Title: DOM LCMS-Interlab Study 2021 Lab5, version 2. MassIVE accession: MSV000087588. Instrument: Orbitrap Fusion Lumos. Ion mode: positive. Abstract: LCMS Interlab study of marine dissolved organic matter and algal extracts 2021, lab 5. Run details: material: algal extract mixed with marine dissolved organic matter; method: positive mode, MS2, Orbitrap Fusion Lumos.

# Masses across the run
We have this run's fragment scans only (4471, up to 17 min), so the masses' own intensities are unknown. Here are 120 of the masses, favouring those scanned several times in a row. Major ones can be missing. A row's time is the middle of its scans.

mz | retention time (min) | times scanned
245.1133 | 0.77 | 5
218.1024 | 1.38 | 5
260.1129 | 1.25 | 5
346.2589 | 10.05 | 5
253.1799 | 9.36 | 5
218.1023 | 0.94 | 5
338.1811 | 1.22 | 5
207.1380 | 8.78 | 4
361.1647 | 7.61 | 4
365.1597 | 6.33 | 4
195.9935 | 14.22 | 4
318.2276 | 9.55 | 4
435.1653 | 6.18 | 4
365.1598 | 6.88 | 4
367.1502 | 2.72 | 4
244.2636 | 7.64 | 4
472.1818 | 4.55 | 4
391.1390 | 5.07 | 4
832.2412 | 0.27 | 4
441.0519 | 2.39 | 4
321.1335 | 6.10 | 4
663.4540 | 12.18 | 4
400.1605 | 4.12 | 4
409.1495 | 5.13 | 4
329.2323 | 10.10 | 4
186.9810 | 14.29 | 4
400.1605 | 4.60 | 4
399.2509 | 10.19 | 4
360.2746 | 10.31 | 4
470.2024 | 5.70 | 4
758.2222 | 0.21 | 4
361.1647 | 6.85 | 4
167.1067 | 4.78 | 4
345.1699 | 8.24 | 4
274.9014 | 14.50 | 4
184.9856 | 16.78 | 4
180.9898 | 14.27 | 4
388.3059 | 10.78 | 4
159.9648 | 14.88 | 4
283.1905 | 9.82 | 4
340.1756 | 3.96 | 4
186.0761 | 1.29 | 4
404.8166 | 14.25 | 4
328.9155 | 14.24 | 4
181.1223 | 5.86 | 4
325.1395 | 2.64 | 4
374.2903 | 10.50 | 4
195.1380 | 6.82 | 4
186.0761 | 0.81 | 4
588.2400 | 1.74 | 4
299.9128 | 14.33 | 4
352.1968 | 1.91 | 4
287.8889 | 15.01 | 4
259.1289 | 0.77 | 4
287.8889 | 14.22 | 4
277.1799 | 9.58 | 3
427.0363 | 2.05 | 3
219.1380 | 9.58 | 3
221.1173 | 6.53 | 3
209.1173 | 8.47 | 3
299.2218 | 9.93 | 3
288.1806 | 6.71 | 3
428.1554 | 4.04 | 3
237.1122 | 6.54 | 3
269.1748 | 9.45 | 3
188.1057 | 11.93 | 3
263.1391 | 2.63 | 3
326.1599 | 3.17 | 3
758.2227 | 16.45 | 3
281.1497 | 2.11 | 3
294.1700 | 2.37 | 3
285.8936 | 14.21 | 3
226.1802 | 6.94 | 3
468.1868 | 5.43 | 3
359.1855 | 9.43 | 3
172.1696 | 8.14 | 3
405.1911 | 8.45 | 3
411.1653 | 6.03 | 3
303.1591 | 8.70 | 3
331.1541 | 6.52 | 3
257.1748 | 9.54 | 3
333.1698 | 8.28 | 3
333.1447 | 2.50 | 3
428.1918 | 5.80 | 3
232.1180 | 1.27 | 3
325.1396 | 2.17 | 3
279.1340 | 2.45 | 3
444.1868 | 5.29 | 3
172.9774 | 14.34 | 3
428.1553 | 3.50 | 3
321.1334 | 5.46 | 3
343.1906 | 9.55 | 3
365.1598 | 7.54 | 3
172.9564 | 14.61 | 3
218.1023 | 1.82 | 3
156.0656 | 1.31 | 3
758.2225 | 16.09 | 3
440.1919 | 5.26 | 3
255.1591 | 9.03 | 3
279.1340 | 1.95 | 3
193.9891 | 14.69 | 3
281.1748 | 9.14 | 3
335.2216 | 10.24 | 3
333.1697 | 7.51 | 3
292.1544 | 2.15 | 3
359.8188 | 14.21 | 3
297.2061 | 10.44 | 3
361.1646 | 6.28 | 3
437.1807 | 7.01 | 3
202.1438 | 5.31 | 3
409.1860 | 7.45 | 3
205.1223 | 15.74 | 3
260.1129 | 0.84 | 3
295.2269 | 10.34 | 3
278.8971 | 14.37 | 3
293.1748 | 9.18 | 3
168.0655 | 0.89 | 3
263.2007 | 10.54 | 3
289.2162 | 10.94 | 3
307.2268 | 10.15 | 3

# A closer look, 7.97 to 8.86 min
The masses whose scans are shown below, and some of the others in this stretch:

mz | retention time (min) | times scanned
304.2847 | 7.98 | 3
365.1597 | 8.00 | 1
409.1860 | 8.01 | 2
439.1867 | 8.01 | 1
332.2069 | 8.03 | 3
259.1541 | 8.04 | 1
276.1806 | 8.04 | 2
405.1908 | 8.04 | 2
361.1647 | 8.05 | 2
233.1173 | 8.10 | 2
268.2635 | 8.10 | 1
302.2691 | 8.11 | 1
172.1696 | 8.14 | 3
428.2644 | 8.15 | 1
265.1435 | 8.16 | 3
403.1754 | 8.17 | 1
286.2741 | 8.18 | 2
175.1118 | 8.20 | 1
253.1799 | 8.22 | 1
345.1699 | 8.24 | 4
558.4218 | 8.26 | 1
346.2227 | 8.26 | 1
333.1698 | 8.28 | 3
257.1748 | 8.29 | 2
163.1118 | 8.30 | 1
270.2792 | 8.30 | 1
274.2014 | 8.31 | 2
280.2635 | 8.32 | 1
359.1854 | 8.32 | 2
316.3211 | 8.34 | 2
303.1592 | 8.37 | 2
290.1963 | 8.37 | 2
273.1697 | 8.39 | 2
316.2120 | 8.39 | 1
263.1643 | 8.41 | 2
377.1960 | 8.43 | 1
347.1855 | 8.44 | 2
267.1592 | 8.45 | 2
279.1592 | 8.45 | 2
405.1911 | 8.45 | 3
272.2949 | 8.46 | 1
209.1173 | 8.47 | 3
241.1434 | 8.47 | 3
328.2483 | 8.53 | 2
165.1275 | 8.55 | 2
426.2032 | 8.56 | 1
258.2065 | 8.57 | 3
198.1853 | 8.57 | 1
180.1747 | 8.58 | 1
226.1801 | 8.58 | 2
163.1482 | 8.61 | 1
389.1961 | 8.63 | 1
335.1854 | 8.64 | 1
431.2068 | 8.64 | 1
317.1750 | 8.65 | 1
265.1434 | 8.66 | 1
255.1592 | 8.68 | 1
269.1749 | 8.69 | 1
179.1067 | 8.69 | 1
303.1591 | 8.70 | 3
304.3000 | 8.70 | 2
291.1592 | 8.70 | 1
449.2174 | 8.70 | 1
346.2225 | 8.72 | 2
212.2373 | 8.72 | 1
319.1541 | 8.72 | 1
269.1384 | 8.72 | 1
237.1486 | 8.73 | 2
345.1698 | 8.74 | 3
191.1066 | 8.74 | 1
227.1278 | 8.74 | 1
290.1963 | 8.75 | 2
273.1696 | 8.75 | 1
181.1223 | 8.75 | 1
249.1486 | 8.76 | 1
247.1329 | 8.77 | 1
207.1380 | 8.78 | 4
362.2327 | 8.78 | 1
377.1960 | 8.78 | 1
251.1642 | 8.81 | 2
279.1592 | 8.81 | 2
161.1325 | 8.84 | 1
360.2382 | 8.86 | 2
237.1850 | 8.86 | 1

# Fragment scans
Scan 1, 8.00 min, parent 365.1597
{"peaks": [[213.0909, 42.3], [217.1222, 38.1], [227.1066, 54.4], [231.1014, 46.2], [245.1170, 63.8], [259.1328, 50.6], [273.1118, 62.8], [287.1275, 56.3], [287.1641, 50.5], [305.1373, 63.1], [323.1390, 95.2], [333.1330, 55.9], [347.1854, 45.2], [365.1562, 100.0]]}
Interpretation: Losses from the precursor: CH4O to 333.1330, C2H4O2 to 305.1373.

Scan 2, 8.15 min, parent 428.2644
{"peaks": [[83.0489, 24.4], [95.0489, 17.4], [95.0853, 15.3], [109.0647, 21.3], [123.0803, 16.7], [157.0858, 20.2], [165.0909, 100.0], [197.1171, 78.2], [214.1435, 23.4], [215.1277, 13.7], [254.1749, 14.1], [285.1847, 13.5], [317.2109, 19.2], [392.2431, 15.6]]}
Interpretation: C22H38NO7+; most likely C22H37NO7 as [M+H]+. No structure assigned.
Annotated peaks:
  m/z 392.2431 C22H34NO5+ (loss of 2 H2O)
  m/z 317.2109 C20H29O3+
  m/z 285.1847 C19H25O2+
  m/z 254.1749 C14H24NO3+ (loss of C8H14O4)
  m/z 215.1277 C11H19O4+
  m/z 214.1435 C11H20NO3+
  m/z 197.1171 C11H17O3+
  m/z 165.0909 C10H13O2+
  m/z 157.0858 C8H13O3+
  m/z 123.0803 C8H11O+
  m/z 109.0647 C7H9O+
  m/z 95.0853 C7H11+
  m/z 95.0489 C6H7O+
  m/z 83.0489 C5H7O+

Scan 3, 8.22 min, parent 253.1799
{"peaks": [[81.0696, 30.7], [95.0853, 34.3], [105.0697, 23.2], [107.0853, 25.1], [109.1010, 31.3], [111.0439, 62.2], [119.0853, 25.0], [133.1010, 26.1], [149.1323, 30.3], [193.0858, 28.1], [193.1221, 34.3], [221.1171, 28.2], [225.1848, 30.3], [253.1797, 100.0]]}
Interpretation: C15H25O3+; most likely C15H24O3 as [M+H]+. No structure assigned.
Annotated peaks:
  m/z 253.1797 precursor
  m/z 225.1848 C14H25O2+ (loss of CO)
  m/z 193.1221 C12H17O2+ (loss of C3H8O)
  m/z 149.1323 C11H17+ (loss of C4H8O3)
  m/z 133.1010 C10H13+ (loss of C5H12O3)
  m/z 119.0853 C9H11+ (loss of C6H14O3)
  m/z 111.0439 C6H7O2+ (loss of C9H18O)
  m/z 109.1010 C8H13+ (loss of C7H12O3)
  m/z 107.0853 C8H11+ (loss of C7H14O3)
  m/z 105.0697 C8H9+ (loss of C7H16O3)
  m/z 95.0853 C7H11+ (loss of C8H14O3)
  m/z 81.0696 C6H9+ (loss of C9H16O3)

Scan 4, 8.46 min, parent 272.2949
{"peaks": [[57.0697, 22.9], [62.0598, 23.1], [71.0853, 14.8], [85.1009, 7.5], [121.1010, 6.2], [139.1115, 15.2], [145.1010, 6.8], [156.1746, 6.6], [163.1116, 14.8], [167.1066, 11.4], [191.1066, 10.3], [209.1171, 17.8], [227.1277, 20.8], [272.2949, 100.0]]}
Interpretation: Tentative composition C17H38NO+.

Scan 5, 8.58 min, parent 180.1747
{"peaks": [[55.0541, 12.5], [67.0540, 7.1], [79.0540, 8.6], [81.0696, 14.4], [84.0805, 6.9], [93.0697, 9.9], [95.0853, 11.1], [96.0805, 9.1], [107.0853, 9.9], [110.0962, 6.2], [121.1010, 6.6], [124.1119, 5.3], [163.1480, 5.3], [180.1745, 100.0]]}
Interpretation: The ion is C12H22N+. May be an in-source fragment.
Annotated peaks:
  m/z 180.1745 precursor
  m/z 163.1480 C12H19+ (loss of NH3)
  m/z 124.1119 C8H14N+ (loss of C4H8)
  m/z 121.1010 C9H13+ (loss of C3H9N)
  m/z 110.0962 C7H12N+ (loss of C5H10)
  m/z 107.0853 C8H11+ (loss of C4H11N)
  m/z 96.0805 C6H10N+ (loss of C6H12)
  m/z 95.0853 C7H11+ (loss of C5H11N)
  m/z 93.0697 C7H9+ (loss of C5H13N)
  m/z 84.0805 C5H10N+ (loss of C7H12)
  m/z 81.0696 C6H9+ (loss of C6H13N)
  m/z 79.0540 C6H7+ (loss of C6H15N)
  m/z 67.0540 C5H7+ (loss of C7H15N)
  m/z 55.0541 C4H7+ (loss of C8H15N)

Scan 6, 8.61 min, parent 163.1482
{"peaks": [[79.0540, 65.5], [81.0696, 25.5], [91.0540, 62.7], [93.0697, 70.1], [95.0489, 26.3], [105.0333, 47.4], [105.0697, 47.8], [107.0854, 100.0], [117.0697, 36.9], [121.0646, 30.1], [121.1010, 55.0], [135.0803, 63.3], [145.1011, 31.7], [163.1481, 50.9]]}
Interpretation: The ion is C12H19+.
Annotated peaks:
  m/z 163.1481 precursor
  m/z 121.1010 C9H13+ (loss of C3H6)
  m/z 107.0854 C8H11+ (loss of C4H8)
  m/z 105.0697 C8H9+ (loss of C4H10)
  m/z 93.0697 C7H9+ (loss of C5H10)
  m/z 91.0540 C7H7+ (loss of C5H12)
  m/z 81.0696 C6H9+ (loss of C6H10)
  m/z 79.0540 C6H7+ (loss of C6H12)

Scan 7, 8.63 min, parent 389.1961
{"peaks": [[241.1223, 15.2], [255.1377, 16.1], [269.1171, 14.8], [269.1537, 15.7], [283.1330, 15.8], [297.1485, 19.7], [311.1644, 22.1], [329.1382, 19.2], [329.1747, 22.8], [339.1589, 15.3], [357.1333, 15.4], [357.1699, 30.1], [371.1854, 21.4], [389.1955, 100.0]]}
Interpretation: The ion is C22H29O6+.
Annotated peaks:
  m/z 389.1955 precursor
  m/z 371.1854 C22H27O5+ (loss of H2O)
  m/z 357.1699 C21H25O5+ (loss of CH4O)
  m/z 339.1589 C21H23O4+
  m/z 329.1747 C20H25O4+ (loss of C2H4O2)
  m/z 329.1382 C19H21O5+ (loss of C3H8O)
  m/z 311.1644 C20H23O3+ (loss of C2H6O3)
  m/z 297.1485 C19H21O3+ (loss of C3H8O3)
  m/z 283.1330 C18H19O3+ (loss of C4H10O3)
  m/z 269.1537 C18H21O2+ (loss of C4H8O4)
  m/z 269.1171 C17H17O3+ (loss of C5H12O3)
  m/z 255.1377 C17H19O2+ (loss of C5H10O4)
  m/z 241.1223 C16H17O2+ (loss of C6H12O4)

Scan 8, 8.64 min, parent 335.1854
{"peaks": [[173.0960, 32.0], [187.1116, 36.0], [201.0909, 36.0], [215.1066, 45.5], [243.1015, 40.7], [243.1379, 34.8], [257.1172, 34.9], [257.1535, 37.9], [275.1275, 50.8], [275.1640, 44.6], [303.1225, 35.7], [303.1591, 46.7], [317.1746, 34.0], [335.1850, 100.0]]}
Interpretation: The ion is C19H27O5+.
Annotated peaks:
  m/z 335.1850 precursor
  m/z 317.1746 C19H25O4+ (loss of H2O)
  m/z 303.1591 C18H23O4+ (loss of CH4O)
  m/z 275.1640 C17H23O3+ (loss of C2H4O2)
  m/z 275.1275 C16H19O4+ (loss of C3H8O)
  m/z 257.1535 C17H21O2+ (loss of C2H6O3)
  m/z 257.1172 C16H17O3+
  m/z 243.1379 C16H19O2+ (loss of C3H8O3)
  m/z 215.1066 C14H15O2+ (loss of C5H12O3)
  m/z 201.0909 C13H13O2+ (loss of C6H14O3)
  m/z 187.1116 C13H15O+ (loss of C6H12O4)
  m/z 173.0960 C12H13O+ (loss of C7H14O4)

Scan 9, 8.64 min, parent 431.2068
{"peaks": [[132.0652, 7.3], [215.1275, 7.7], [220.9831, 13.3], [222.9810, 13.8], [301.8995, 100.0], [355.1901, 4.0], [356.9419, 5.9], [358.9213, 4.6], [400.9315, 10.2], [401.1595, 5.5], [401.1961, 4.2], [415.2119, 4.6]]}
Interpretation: The ion is C24H31O7+. Another ion of the same compound would help confirm this. Much of the strong signal is not assigned to this ion.

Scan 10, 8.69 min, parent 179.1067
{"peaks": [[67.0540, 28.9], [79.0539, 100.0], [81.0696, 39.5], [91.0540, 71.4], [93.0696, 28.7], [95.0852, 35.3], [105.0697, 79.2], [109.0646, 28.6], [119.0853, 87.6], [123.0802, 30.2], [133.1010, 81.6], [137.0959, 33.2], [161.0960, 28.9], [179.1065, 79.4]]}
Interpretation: The ion is C11H15O2+.
Annotated peaks:
  m/z 179.1065 precursor
  m/z 161.0960 C11H13O+ (loss of H2O)
  m/z 137.0959 C9H13O+ (loss of C2H2O)
  m/z 133.1010 C10H13+ (loss of CH2O2)
  m/z 123.0802 C8H11O+ (loss of C3H4O)
  m/z 119.0853 C9H11+ (loss of C2H4O2)
  m/z 109.0646 C7H9O+ (loss of C4H6O)
  m/z 105.0697 C8H9+ (loss of C3H6O2)
  m/z 95.0852 C7H11+ (loss of C4H4O2)
  m/z 93.0696 C7H9+ (loss of C4H6O2)
  m/z 91.0540 C7H7+ (loss of C4H8O2)
  m/z 81.0696 C6H9+ (loss of C5H6O2)
  m/z 79.0539 C6H7+ (loss of C5H8O2)
  m/z 67.0540 C5H7+ (loss of C6H8O2)

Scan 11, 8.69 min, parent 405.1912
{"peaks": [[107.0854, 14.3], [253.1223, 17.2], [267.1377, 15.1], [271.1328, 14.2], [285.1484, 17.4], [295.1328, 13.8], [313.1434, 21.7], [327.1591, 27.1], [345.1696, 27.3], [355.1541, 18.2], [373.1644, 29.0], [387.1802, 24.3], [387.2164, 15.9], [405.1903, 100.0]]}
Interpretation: C22H29O7+; most likely C22H28O7 as [M+H]+. No structure assigned.
Annotated peaks:
  m/z 405.1903 precursor
  m/z 387.1802 C22H27O6+ (loss of H2O)
  m/z 373.1644 C21H25O6+ (loss of CH4O)
  m/z 355.1541 C21H23O5+
  m/z 345.1696 C20H25O5+ (loss of C2H4O2)
  m/z 327.1591 C20H23O4+ (loss of C2H6O3)
  m/z 313.1434 C19H21O4+ (loss of C3H8O3)
  m/z 295.1328 C19H19O3+
  m/z 285.1484 C18H21O3+ (loss of C4H8O4)
  m/z 271.1328 C17H19O3+ (loss of C5H10O4)
  m/z 267.1377 C18H19O2+ (loss of C4H10O5)
  m/z 253.1223 C17H17O2+ (loss of C5H12O5)
  m/z 107.0854 C8H11+

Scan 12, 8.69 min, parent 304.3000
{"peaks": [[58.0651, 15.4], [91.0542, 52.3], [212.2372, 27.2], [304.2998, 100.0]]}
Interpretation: [M]+ of C21H38N: Benzododecinium, CCCCCCCCCCCC[N+](C)(C)Cc1ccccc1, or an isomer much like it. Likely class: Benzene and substituted derivatives.
Annotated peaks:
  m/z 304.2998 precursor
  m/z 212.2372 C14H30N+ (loss of C7H8)
  m/z 91.0542 C7H7+
  m/z 58.0651 C3H8N+

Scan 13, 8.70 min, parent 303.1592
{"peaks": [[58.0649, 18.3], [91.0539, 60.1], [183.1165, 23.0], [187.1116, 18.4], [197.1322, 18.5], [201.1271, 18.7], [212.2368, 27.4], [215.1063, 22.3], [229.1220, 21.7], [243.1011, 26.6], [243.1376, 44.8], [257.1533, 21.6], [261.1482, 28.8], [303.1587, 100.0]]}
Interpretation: The ion is C18H23O4+.
Annotated peaks:
  m/z 303.1587 precursor
  m/z 261.1482 C16H21O3+ (loss of C2H2O)
  m/z 257.1533 C17H21O2+ (loss of CH2O2)
  m/z 243.1376 C16H19O2+ (loss of C2H4O2)
  m/z 243.1011 C15H15O3+ (loss of C3H8O)
  m/z 229.1220 C15H17O2+ (loss of C3H6O2)
  m/z 215.1063 C14H15O2+ (loss of C4H8O2)
  m/z 201.1271 C14H17O+ (loss of C4H6O3)
  m/z 197.1322 C15H17+ (loss of C3H6O4)
  m/z 187.1116 C13H15O+ (loss of C5H8O3)
  m/z 183.1165 C14H15+ (loss of C4H8O4)
  m/z 91.0539 C7H7+

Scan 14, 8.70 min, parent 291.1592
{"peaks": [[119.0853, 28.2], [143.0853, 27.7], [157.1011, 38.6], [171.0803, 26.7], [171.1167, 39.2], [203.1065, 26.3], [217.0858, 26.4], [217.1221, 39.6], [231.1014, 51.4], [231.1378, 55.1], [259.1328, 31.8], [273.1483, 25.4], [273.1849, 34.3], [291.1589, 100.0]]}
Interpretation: The ion is C17H23O4+.
Annotated peaks:
  m/z 291.1589 precursor
  m/z 273.1483 C17H21O3+ (loss of H2O)
  m/z 259.1328 C16H19O3+ (loss of CH4O)
  m/z 231.1378 C15H19O2+ (loss of C2H4O2)
  m/z 231.1014 C14H15O3+ (loss of C3H8O)
  m/z 217.1221 C14H17O2+ (loss of C3H6O2)
  m/z 217.0858 C13H13O3+ (loss of C4H10O)
  m/z 203.1065 C13H15O2+ (loss of C4H8O2)
  m/z 171.1167 C13H15+ (loss of C4H8O4)
  m/z 171.0803 C12H11O+ (loss of C5H12O3)
  m/z 157.1011 C12H13+ (loss of C5H10O4)
  m/z 143.0853 C11H11+ (loss of C6H12O4)
  m/z 119.0853 C9H11+ (loss of C8H12O4)

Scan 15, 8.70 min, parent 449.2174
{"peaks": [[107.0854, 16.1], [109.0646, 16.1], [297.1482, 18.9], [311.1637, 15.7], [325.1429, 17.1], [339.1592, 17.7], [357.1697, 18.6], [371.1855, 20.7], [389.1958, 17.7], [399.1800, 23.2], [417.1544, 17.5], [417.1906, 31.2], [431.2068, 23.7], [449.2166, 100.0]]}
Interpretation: The ion is C24H33O8+.
Annotated peaks:
  m/z 449.2166 precursor
  m/z 431.2068 C24H31O7+ (loss of H2O)
  m/z 417.1906 C23H29O7+ (loss of CH4O)
  m/z 399.1800 C23H27O6+
  m/z 389.1958 C22H29O6+ (loss of C2H4O2)
  m/z 371.1855 C22H27O5+ (loss of C2H6O3)
  m/z 357.1697 C21H25O5+ (loss of C3H8O3)
  m/z 339.1592 C21H23O4+
  m/z 311.1637 C20H23O3+ (loss of C4H10O5)
  m/z 297.1482 C19H21O3+ (loss of C5H12O5)
  m/z 109.0646 C7H9O+
  m/z 107.0854 C8H11+

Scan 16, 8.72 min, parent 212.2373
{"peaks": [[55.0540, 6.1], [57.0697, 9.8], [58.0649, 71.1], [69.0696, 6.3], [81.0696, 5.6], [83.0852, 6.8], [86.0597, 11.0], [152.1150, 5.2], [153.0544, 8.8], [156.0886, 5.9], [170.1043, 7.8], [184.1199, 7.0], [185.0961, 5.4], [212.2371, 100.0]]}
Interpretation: The ion is C14H30N+.
Annotated peaks:
  m/z 212.2371 precursor
  m/z 83.0852 C6H11+ (loss of C8H19N)
  m/z 81.0696 C6H9+
  m/z 69.0696 C5H9+ (loss of C9H21N)
  m/z 58.0649 C3H8N+ (loss of C11H22)
  m/z 57.0697 C4H9+ (loss of C10H21N)
  m/z 55.0540 C4H7+ (loss of C10H23N)

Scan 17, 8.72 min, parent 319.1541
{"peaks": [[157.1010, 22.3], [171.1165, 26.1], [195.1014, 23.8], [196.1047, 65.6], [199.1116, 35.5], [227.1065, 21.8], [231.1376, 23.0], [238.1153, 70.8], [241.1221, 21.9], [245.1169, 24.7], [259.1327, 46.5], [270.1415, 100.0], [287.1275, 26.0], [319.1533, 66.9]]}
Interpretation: Tentative composition C18H23O5+.
Annotated peaks:
  m/z 319.1533 precursor
  m/z 287.1275 C17H19O4+ (loss of CH4O)
  m/z 259.1327 C16H19O3+ (loss of C2H4O2)
  m/z 245.1169 C15H17O3+ (loss of C3H6O2)
  m/z 241.1221 C16H17O2+ (loss of C2H6O3)
  m/z 231.1376 C15H19O2+ (loss of C3H4O3)
  m/z 227.1065 C15H15O2+ (loss of C3H8O3)
  m/z 199.1116 C14H15O+ (loss of C4H8O4)
  m/z 195.1014 C11H15O3+ (loss of C7H8O2)
  m/z 171.1165 C13H15+ (loss of C5H8O5)
  m/z 157.1010 C12H13+ (loss of C6H10O5)

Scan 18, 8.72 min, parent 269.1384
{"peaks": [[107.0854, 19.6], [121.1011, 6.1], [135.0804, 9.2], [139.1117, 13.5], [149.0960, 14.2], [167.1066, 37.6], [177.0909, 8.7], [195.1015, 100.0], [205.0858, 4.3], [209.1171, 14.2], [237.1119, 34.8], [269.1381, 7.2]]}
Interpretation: The ion is C14H21O5+.
Annotated peaks:
  m/z 269.1381 precursor
  m/z 237.1119 C13H17O4+ (loss of CH4O)
  m/z 209.1171 C12H17O3+ (loss of C2H4O2)
  m/z 205.0858 C12H13O3+
  m/z 195.1015 C11H15O3+ (loss of C3H6O2)
  m/z 177.0909 C11H13O2+ (loss of C3H8O3)
  m/z 167.1066 C10H15O2+ (loss of C4H6O3)
  m/z 149.0960 C10H13O+ (loss of C4H8O4)
  m/z 139.1117 C9H15O+ (loss of C5H6O4)
  m/z 135.0804 C9H11O+ (loss of C5H10O4)
  m/z 121.1011 C9H13+ (loss of C5H8O5)
  m/z 107.0854 C8H11+ (loss of C6H10O5)

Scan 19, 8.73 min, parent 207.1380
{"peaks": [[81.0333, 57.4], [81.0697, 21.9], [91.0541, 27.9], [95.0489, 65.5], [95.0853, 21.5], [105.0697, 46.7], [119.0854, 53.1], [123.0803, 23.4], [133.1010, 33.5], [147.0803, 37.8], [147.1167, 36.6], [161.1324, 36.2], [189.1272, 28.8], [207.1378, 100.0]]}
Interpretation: The ion is C13H19O2+.
Annotated peaks:
  m/z 207.1378 precursor
  m/z 189.1272 C13H17O+ (loss of H2O)
  m/z 161.1324 C12H17+ (loss of CH2O2)
  m/z 147.1167 C11H15+ (loss of C2H4O2)
  m/z 147.0803 C10H11O+ (loss of C3H8O)
  m/z 133.1010 C10H13+ (loss of C3H6O2)
  m/z 123.0803 C8H11O+ (loss of C5H8O)
  m/z 119.0854 C9H11+ (loss of C4H8O2)
  m/z 105.0697 C8H9+ (loss of C5H10O2)
  m/z 95.0853 C7H11+ (loss of C6H8O2)
  m/z 95.0489 C6H7O+ (loss of C7H12O)
  m/z 91.0541 C7H7+ (loss of C6H12O2)
  m/z 81.0697 C6H9+ (loss of C7H10O2)
  m/z 81.0333 C5H5O+ (loss of C8H14O)

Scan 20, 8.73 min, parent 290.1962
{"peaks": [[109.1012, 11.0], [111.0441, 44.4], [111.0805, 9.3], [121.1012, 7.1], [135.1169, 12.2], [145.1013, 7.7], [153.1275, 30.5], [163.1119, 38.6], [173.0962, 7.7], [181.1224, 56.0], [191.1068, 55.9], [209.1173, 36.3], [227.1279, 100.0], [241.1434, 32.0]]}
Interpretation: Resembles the [M+NH4]+ spectrum of 4-Oxododecanedioic acid (O=C(O)CCCCCCCC(=O)CCC(=O)O, m/z 262.1649); the precursor differs by +C2H4. Ion C14H28NO5+, neutral C14H24O5. Most simply C2H4 more (chain two carbons longer, or two methyls), position undetermined. The link is tentative.
Annotated peaks:
  m/z 227.1279 C12H19O4+
  m/z 209.1173 C12H17O3+
  m/z 191.1068 C12H15O2+
  m/z 181.1224 C11H17O2+
  m/z 173.0962 C12H13O+
  m/z 163.1119 C11H15O+
  m/z 153.1275 C10H17O+ (loss of C4H11NO4)
  m/z 145.1013 C11H13+
  m/z 135.1169 C10H15+
  m/z 121.1012 C9H13+
  m/z 111.0805 C7H11O+ (loss of C7H17NO4)
  m/z 111.0441 C6H7O2+
  m/z 109.1012 C8H13+ (loss of C6H15NO5)

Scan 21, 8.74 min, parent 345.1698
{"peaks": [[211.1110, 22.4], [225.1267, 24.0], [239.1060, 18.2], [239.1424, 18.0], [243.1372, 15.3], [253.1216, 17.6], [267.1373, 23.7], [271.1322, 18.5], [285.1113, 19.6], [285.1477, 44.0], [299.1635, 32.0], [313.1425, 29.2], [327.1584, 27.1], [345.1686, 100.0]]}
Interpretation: The ion is C20H25O5+.
Annotated peaks:
  m/z 345.1686 precursor
  m/z 327.1584 C20H23O4+ (loss of H2O)
  m/z 313.1425 C19H21O4+ (loss of CH4O)
  m/z 299.1635 C19H23O3+ (loss of CH2O2)
  m/z 285.1477 C18H21O3+ (loss of C2H4O2)
  m/z 285.1113 C17H17O4+ (loss of C3H8O)
  m/z 271.1322 C17H19O3+ (loss of C3H6O2)
  m/z 267.1373 C18H19O2+ (loss of C2H6O3)
  m/z 253.1216 C17H17O2+ (loss of C3H8O3)
  m/z 243.1372 C16H19O2+ (loss of C4H6O3)
  m/z 239.1424 C17H19O+ (loss of C3H6O4)
  m/z 239.1060 C16H15O2+ (loss of C4H10O3)
  m/z 225.1267 C16H17O+ (loss of C4H8O4)
  m/z 211.1110 C15H15O+ (loss of C5H10O4)

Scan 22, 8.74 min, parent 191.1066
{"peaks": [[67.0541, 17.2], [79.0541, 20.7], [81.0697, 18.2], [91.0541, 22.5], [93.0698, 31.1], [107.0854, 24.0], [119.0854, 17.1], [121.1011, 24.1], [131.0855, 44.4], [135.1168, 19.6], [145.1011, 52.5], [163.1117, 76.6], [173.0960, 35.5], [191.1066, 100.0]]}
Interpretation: The ion is C12H15O2+.
Annotated peaks:
  m/z 191.1066 precursor
  m/z 173.0960 C12H13O+ (loss of H2O)
  m/z 163.1117 C11H15O+ (loss of CO)
  m/z 145.1011 C11H13+ (loss of CH2O2)
  m/z 135.1168 C10H15+ (loss of C2O2)
  m/z 131.0855 C10H11+ (loss of C2H4O2)
  m/z 121.1011 C9H13+ (loss of C3H2O2)
  m/z 119.0854 C9H11+ (loss of C3H4O2)
  m/z 107.0854 C8H11+ (loss of C4H4O2)
  m/z 93.0698 C7H9+ (loss of C5H6O2)
  m/z 91.0541 C7H7+ (loss of C5H8O2)
  m/z 81.0697 C6H9+ (loss of C6H6O2)
  m/z 79.0541 C6H7+ (loss of C6H8O2)
  m/z 67.0541 C5H7+ (loss of C7H8O2)

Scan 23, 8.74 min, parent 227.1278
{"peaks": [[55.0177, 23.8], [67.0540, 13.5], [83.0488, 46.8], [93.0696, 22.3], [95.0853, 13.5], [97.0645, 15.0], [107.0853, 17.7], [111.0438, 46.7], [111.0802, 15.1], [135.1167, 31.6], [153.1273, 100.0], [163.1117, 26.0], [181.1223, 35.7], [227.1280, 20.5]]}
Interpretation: The ion is C12H19O4+.
Annotated peaks:
  m/z 227.1280 precursor
  m/z 181.1223 C11H17O2+ (loss of CH2O2)
  m/z 163.1117 C11H15O+ (loss of CH2O2 + H2O)
  m/z 153.1273 C10H17O+ (loss of C2H2O3)
  m/z 135.1167 C10H15+ (loss of C2H4O4)
  m/z 111.0802 C7H11O+ (loss of C5H8O3)
  m/z 111.0438 C6H7O2+ (loss of C6H12O2)
  m/z 107.0853 C8H11+ (loss of C4H8O4)
  m/z 97.0645 C6H9O+ (loss of C6H10O3)
  m/z 95.0853 C7H11+ (loss of C5H8O4)
  m/z 93.0696 C7H9+ (loss of C5H10O4)
  m/z 83.0488 C5H7O+ (loss of C7H12O3)
  m/z 67.0540 C5H7+ (loss of C7H12O4)
  m/z 55.0177 C3H3O+ (loss of C9H16O3)

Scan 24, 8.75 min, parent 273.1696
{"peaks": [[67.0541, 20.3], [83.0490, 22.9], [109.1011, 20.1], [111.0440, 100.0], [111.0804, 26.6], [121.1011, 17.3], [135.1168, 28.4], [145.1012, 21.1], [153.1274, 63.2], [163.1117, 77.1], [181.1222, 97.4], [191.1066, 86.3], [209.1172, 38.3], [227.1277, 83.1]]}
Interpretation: Elutes with scan 20, and the two masses fit one molecule, C14H24O5, as [M+NH4]+ there and [M+H]+ here. So this ion is probably C14H25O5+.
Annotated peaks:
  m/z 227.1277 C12H19O4+ (loss of C2H6O)
  m/z 209.1172 C12H17O3+
  m/z 191.1066 C12H15O2+
  m/z 181.1222 C11H17O2+ (loss of C3H8O3)
  m/z 163.1117 C11H15O+
  m/z 153.1274 C10H17O+ (loss of C4H8O4)
  m/z 145.1012 C11H13+
  m/z 135.1168 C10H15+ (loss of C4H10O5)
  m/z 121.1011 C9H13+ (loss of C5H12O5)
  m/z 111.0804 C7H11O+ (loss of C7H14O4)
  m/z 111.0440 C6H7O2+ (loss of C8H18O3)
  m/z 109.1011 C8H13+ (loss of C6H12O5)
  m/z 83.0490 C5H7O+ (loss of C9H18O4)
  m/z 67.0541 C5H7+

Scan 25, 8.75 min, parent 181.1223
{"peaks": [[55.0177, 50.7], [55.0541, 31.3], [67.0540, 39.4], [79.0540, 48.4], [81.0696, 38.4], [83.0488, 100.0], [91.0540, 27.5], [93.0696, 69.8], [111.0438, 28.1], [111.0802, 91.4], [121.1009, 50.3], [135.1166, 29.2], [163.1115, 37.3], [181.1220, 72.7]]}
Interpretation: The ion is C11H17O2+.
Annotated peaks:
  m/z 181.1220 precursor
  m/z 163.1115 C11H15O+ (loss of H2O)
  m/z 135.1166 C10H15+ (loss of CH2O2)
  m/z 121.1009 C9H13+ (loss of C2H4O2)
  m/z 111.0802 C7H11O+ (loss of C4H6O)
  m/z 111.0438 C6H7O2+ (loss of C5H10)
  m/z 93.0696 C7H9+ (loss of C4H8O2)
  m/z 91.0540 C7H7+ (loss of C4H10O2)
  m/z 83.0488 C5H7O+ (loss of C6H10O)
  m/z 81.0696 C6H9+ (loss of C5H8O2)
  m/z 79.0540 C6H7+ (loss of C5H10O2)
  m/z 67.0540 C5H7+ (loss of C6H10O2)
  m/z 55.0541 C4H7+ (loss of C7H10O2)
  m/z 55.0177 C3H3O+ (loss of C8H14O)

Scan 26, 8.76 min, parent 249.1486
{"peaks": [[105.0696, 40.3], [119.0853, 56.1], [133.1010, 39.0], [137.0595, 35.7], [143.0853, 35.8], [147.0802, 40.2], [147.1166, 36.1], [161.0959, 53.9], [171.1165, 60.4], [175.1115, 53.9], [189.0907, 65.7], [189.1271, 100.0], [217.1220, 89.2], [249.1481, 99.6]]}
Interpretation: The ion is C15H21O3+.
Annotated peaks:
  m/z 249.1481 precursor
  m/z 217.1220 C14H17O2+ (loss of CH4O)
  m/z 189.1271 C13H17O+ (loss of C2H4O2)
  m/z 189.0907 C12H13O2+ (loss of C3H8O)
  m/z 175.1115 C12H15O+ (loss of C3H6O2)
  m/z 171.1165 C13H15+ (loss of C2H6O3)
  m/z 161.0959 C11H13O+ (loss of C4H8O2)
  m/z 147.1166 C11H15+ (loss of C4H6O3)
  m/z 147.0802 C10H11O+ (loss of C5H10O2)
  m/z 143.0853 C11H11+ (loss of C4H10O3)
  m/z 137.0595 C8H9O2+ (loss of C7H12O)
  m/z 133.1010 C10H13+ (loss of C5H8O3)
  m/z 119.0853 C9H11+ (loss of C6H10O3)
  m/z 105.0696 C8H9+ (loss of C7H12O3)

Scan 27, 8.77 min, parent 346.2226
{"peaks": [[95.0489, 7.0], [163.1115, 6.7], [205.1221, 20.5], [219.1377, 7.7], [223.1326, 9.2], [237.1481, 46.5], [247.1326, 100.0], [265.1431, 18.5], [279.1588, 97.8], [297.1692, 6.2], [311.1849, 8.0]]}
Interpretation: C17H32NO6+; most likely C17H28O6 as [M+NH4]+. No structure assigned.
Annotated peaks:
  m/z 311.1849 C17H27O5+ (loss of H2O + NH3)
  m/z 297.1692 C16H25O5+
  m/z 279.1588 C16H23O4+
  m/z 265.1431 C15H21O4+
  m/z 247.1326 C15H19O3+
  m/z 237.1481 C14H21O3+
  m/z 219.1377 C14H19O2+
  m/z 163.1115 C11H15O+
  m/z 95.0489 C6H7O+

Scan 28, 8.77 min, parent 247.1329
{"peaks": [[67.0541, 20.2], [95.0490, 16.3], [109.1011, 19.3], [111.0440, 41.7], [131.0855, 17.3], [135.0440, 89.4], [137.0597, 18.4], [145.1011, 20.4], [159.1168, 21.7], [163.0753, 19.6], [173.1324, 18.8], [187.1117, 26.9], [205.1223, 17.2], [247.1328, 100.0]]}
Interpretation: The ion is C15H19O3+.
Annotated peaks:
  m/z 247.1328 precursor
  m/z 205.1223 C13H17O2+ (loss of C2H2O)
  m/z 187.1117 C13H15O+ (loss of C2H4O2)
  m/z 173.1324 C13H17+ (loss of C2H2O3)
  m/z 163.0753 C10H11O2+ (loss of C5H8O)
  m/z 159.1168 C12H15+ (loss of C3H4O3)
  m/z 145.1011 C11H13+ (loss of C4H6O3)
  m/z 137.0597 C8H9O2+ (loss of C7H10O)
  m/z 135.0440 C8H7O2+ (loss of C7H12O)
  m/z 131.0855 C10H11+ (loss of C5H8O3)
  m/z 111.0440 C6H7O2+ (loss of C9H12O)
  m/z 109.1011 C8H13+ (loss of C7H6O3)
  m/z 95.0490 C6H7O+ (loss of C9H12O2)
  m/z 67.0541 C5H7+ (loss of C10H12O3)

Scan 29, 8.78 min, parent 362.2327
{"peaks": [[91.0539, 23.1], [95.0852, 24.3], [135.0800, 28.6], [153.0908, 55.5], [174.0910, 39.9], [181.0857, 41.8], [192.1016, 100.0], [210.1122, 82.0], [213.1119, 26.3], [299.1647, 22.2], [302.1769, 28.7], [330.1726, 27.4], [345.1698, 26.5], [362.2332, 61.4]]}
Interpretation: The ion is C21H32NO4+.
Annotated peaks:
  m/z 362.2332 precursor
  m/z 213.1119 C11H17O4+ (loss of C10H15N)
  m/z 210.1122 C11H16NO3+ (loss of C10H16O)
  m/z 192.1016 C11H14NO2+ (loss of C10H18O2)
  m/z 181.0857 C10H13O3+ (loss of C11H19NO)
  m/z 174.0910 C11H12NO+ (loss of C10H20O3)
  m/z 153.0908 C9H13O2+
  m/z 135.0800 C9H11O+
  m/z 95.0852 C7H11+
  m/z 91.0539 C7H7+

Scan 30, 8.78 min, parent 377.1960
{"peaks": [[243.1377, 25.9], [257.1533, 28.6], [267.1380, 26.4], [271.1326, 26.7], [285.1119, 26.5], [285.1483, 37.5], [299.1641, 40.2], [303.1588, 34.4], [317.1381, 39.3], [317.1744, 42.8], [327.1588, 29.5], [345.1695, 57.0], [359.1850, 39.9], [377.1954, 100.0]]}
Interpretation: C21H29O6+; most likely C21H28O6 as [M+H]+. No structure assigned.
Annotated peaks:
  m/z 377.1954 precursor
  m/z 359.1850 C21H27O5+ (loss of H2O)
  m/z 345.1695 C20H25O5+ (loss of CH4O)
  m/z 327.1588 C20H23O4+
  m/z 317.1744 C19H25O4+ (loss of C2H4O2)
  m/z 317.1381 C18H21O5+ (loss of C3H8O)
  m/z 303.1588 C18H23O4+ (loss of C3H6O2)
  m/z 299.1641 C19H23O3+ (loss of C2H6O3)
  m/z 285.1483 C18H21O3+ (loss of C3H8O3)
  m/z 271.1326 C17H19O3+ (loss of C4H10O3)
  m/z 267.1380 C18H19O2+
  m/z 257.1533 C17H21O2+ (loss of C4H8O4)
  m/z 243.1377 C16H19O2+ (loss of C5H10O4)

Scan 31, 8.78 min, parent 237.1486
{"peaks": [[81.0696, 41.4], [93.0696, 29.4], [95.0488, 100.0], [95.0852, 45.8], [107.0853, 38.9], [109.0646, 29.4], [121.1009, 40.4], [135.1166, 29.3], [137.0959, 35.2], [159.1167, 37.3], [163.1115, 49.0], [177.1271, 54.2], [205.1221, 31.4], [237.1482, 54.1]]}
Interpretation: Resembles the [M+H-H2O]+ spectrum of FA 18:3;O2 (m/z 293.2111); the precursor differs by -C4H8. Ion formula C14H21O3+. The scaffold is a hypothesis.
Annotated peaks:
  m/z 237.1482 precursor
  m/z 205.1221 C13H17O2+ (loss of CH4O)
  m/z 177.1271 C12H17O+ (loss of C2H4O2)
  m/z 163.1115 C11H15O+ (loss of C3H6O2)
  m/z 159.1167 C12H15+ (loss of C2H6O3)
  m/z 137.0959 C9H13O+ (loss of C5H8O2)
  m/z 135.1166 C10H15+ (loss of C4H6O3)
  m/z 121.1009 C9H13+ (loss of C5H8O3)
  m/z 109.0646 C7H9O+ (loss of C7H12O2)
  m/z 107.0853 C8H11+ (loss of C6H10O3)
  m/z 95.0852 C7H11+ (loss of C7H10O3)
  m/z 95.0488 C6H7O+ (loss of C8H14O2)
  m/z 93.0696 C7H9+ (loss of C7H12O3)
  m/z 81.0696 C6H9+ (loss of C8H12O3)

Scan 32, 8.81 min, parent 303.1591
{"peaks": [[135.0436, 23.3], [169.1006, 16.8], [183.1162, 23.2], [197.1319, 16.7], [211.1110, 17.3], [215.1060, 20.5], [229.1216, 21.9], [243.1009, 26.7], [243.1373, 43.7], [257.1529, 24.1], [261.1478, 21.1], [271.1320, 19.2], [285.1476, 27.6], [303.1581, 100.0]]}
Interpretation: The ion is C18H23O4+.
Annotated peaks:
  m/z 303.1581 precursor
  m/z 285.1476 C18H21O3+ (loss of H2O)
  m/z 271.1320 C17H19O3+ (loss of CH4O)
  m/z 261.1478 C16H21O3+ (loss of C2H2O)
  m/z 257.1529 C17H21O2+ (loss of CH2O2)
  m/z 243.1373 C16H19O2+ (loss of C2H4O2)
  m/z 243.1009 C15H15O3+ (loss of C3H8O)
  m/z 229.1216 C15H17O2+ (loss of C3H6O2)
  m/z 215.1060 C14H15O2+ (loss of C4H8O2)
  m/z 211.1110 C15H15O+ (loss of C3H8O3)
  m/z 197.1319 C15H17+ (loss of C3H6O4)
  m/z 183.1162 C14H15+ (loss of C4H8O4)
  m/z 169.1006 C13H13+ (loss of C5H10O4)
  m/z 135.0436 C8H7O2+ (loss of C10H16O2)

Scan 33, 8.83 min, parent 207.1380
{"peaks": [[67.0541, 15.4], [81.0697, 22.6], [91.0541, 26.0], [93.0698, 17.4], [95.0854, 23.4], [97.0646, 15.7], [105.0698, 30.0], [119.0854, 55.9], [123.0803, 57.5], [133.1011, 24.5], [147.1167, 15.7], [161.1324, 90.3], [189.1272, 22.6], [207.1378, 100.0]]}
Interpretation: The ion is C13H19O2+.
Annotated peaks:
  m/z 207.1378 precursor
  m/z 189.1272 C13H17O+ (loss of H2O)
  m/z 161.1324 C12H17+ (loss of CH2O2)
  m/z 147.1167 C11H15+ (loss of C2H4O2)
  m/z 133.1011 C10H13+ (loss of C3H6O2)
  m/z 123.0803 C8H11O+ (loss of C5H8O)
  m/z 119.0854 C9H11+ (loss of C4H8O2)
  m/z 105.0698 C8H9+ (loss of C5H10O2)
  m/z 97.0646 C6H9O+ (loss of C7H10O)
  m/z 95.0854 C7H11+ (loss of C6H8O2)
  m/z 93.0698 C7H9+ (loss of C6H10O2)
  m/z 91.0541 C7H7+ (loss of C6H12O2)
  m/z 81.0697 C6H9+ (loss of C7H10O2)
  m/z 67.0541 C5H7+ (loss of C8H12O2)

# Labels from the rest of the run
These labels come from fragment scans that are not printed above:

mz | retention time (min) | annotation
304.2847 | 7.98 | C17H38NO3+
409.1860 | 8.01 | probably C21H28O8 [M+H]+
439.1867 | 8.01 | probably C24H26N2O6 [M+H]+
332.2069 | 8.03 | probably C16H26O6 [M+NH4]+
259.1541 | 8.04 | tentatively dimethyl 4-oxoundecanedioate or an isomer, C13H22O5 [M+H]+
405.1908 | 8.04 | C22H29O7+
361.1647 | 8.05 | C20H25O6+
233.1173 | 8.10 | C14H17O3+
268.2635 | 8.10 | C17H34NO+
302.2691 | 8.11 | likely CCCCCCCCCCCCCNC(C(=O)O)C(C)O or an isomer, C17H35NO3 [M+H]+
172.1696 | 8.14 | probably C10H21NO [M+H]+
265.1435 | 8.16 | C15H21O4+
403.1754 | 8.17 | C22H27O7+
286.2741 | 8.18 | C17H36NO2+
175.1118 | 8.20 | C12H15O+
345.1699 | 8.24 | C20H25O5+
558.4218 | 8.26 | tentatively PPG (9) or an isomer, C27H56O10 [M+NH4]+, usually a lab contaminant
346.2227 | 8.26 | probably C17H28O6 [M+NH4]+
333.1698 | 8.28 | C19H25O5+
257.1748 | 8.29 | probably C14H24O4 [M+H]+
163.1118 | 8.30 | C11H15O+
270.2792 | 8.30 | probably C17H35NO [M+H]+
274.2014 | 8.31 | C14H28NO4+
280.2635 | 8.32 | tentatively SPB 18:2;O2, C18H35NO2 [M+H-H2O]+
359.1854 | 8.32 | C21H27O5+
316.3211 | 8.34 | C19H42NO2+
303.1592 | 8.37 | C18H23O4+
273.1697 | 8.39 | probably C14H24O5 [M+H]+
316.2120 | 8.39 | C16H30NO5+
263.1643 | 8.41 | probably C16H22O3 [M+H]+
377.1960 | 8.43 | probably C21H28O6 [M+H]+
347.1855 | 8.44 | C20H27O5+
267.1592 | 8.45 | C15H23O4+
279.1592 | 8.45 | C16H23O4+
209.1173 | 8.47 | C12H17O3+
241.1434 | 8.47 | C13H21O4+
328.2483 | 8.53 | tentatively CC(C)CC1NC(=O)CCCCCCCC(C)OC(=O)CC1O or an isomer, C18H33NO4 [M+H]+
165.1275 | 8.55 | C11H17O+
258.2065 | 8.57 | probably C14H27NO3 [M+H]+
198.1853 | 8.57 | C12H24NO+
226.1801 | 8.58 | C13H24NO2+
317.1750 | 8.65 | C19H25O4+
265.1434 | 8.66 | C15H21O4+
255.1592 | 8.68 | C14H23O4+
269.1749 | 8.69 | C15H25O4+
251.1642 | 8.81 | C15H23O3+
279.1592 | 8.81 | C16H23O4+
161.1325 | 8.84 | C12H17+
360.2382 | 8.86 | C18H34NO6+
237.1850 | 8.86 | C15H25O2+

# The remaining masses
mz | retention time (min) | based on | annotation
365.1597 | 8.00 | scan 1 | unknown
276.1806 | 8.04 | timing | probably [M+NH4]+ of the molecule that gives 259.1541 (tentatively dimethyl 4-oxoundecanedioate or an isomer)
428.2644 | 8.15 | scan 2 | probably C22H37NO7 [M+H]+
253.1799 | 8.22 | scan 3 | probably C15H24O3 [M+H]+
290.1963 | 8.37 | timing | probably [M+NH4]+ of the molecule that gives 273.1697 (C14H24O5)
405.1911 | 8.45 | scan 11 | probably C22H28O7 [M+H]+
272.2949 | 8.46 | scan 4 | tentatively C17H38NO+
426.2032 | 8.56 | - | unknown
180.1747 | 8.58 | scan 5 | C12H22N+
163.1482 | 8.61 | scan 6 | C12H19+
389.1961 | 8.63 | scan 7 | C22H29O6+
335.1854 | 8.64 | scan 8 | C19H27O5+
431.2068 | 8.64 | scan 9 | probably C24H31O7+ (the spectrum may be mixed)
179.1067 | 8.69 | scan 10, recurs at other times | C11H15O2+ (perhaps background, or a peak's tail)
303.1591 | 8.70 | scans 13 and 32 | C18H23O4+
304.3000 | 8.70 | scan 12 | Benzododecinium or an isomer, C21H38N [M]+, usually a lab contaminant
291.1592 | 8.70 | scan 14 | C17H23O4+
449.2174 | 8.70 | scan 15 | C24H33O8+
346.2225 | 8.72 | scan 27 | probably C17H28O6 [M+NH4]+
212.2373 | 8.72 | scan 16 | C14H30N+
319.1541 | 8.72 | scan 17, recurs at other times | tentatively C18H23O5+ (perhaps background, or a peak's tail)
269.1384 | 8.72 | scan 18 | C14H21O5+
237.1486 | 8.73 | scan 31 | C14H21O3+
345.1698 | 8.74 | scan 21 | C20H25O5+
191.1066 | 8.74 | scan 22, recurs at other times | C12H15O2+ (perhaps background, or a peak's tail)
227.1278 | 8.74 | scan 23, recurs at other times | C12H19O4+ (perhaps background, or a peak's tail)
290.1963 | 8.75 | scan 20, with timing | probably [M+NH4]+ of the molecule that gives 273.1696 (C14H24O5)
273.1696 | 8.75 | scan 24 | probably C14H24O5 [M+H]+
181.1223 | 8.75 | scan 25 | C11H17O2+
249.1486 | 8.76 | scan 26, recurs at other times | C15H21O3+ (perhaps background, or a peak's tail)
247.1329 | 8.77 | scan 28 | C15H19O3+
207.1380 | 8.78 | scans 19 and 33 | C13H19O2+
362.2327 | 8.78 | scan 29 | C21H32NO4+
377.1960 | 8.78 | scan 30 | probably C21H28O6 [M+H]+

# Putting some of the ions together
- At 8.04 min, 2 masses probably come from one molecule, tentatively dimethyl 4-oxoundecanedioate or an isomer (C13H22O5): 259.1541 [M+H]+ and 276.1806 [M+NH4]+.
- At 8.39 min, 2 masses probably come from one molecule, C14H24O5: 273.1697 [M+H]+ and 290.1963 [M+NH4]+.
- At 8.75 min, 2 masses probably come from one molecule, C14H24O5: 273.1696 [M+H]+ and 290.1963 [M+NH4]+.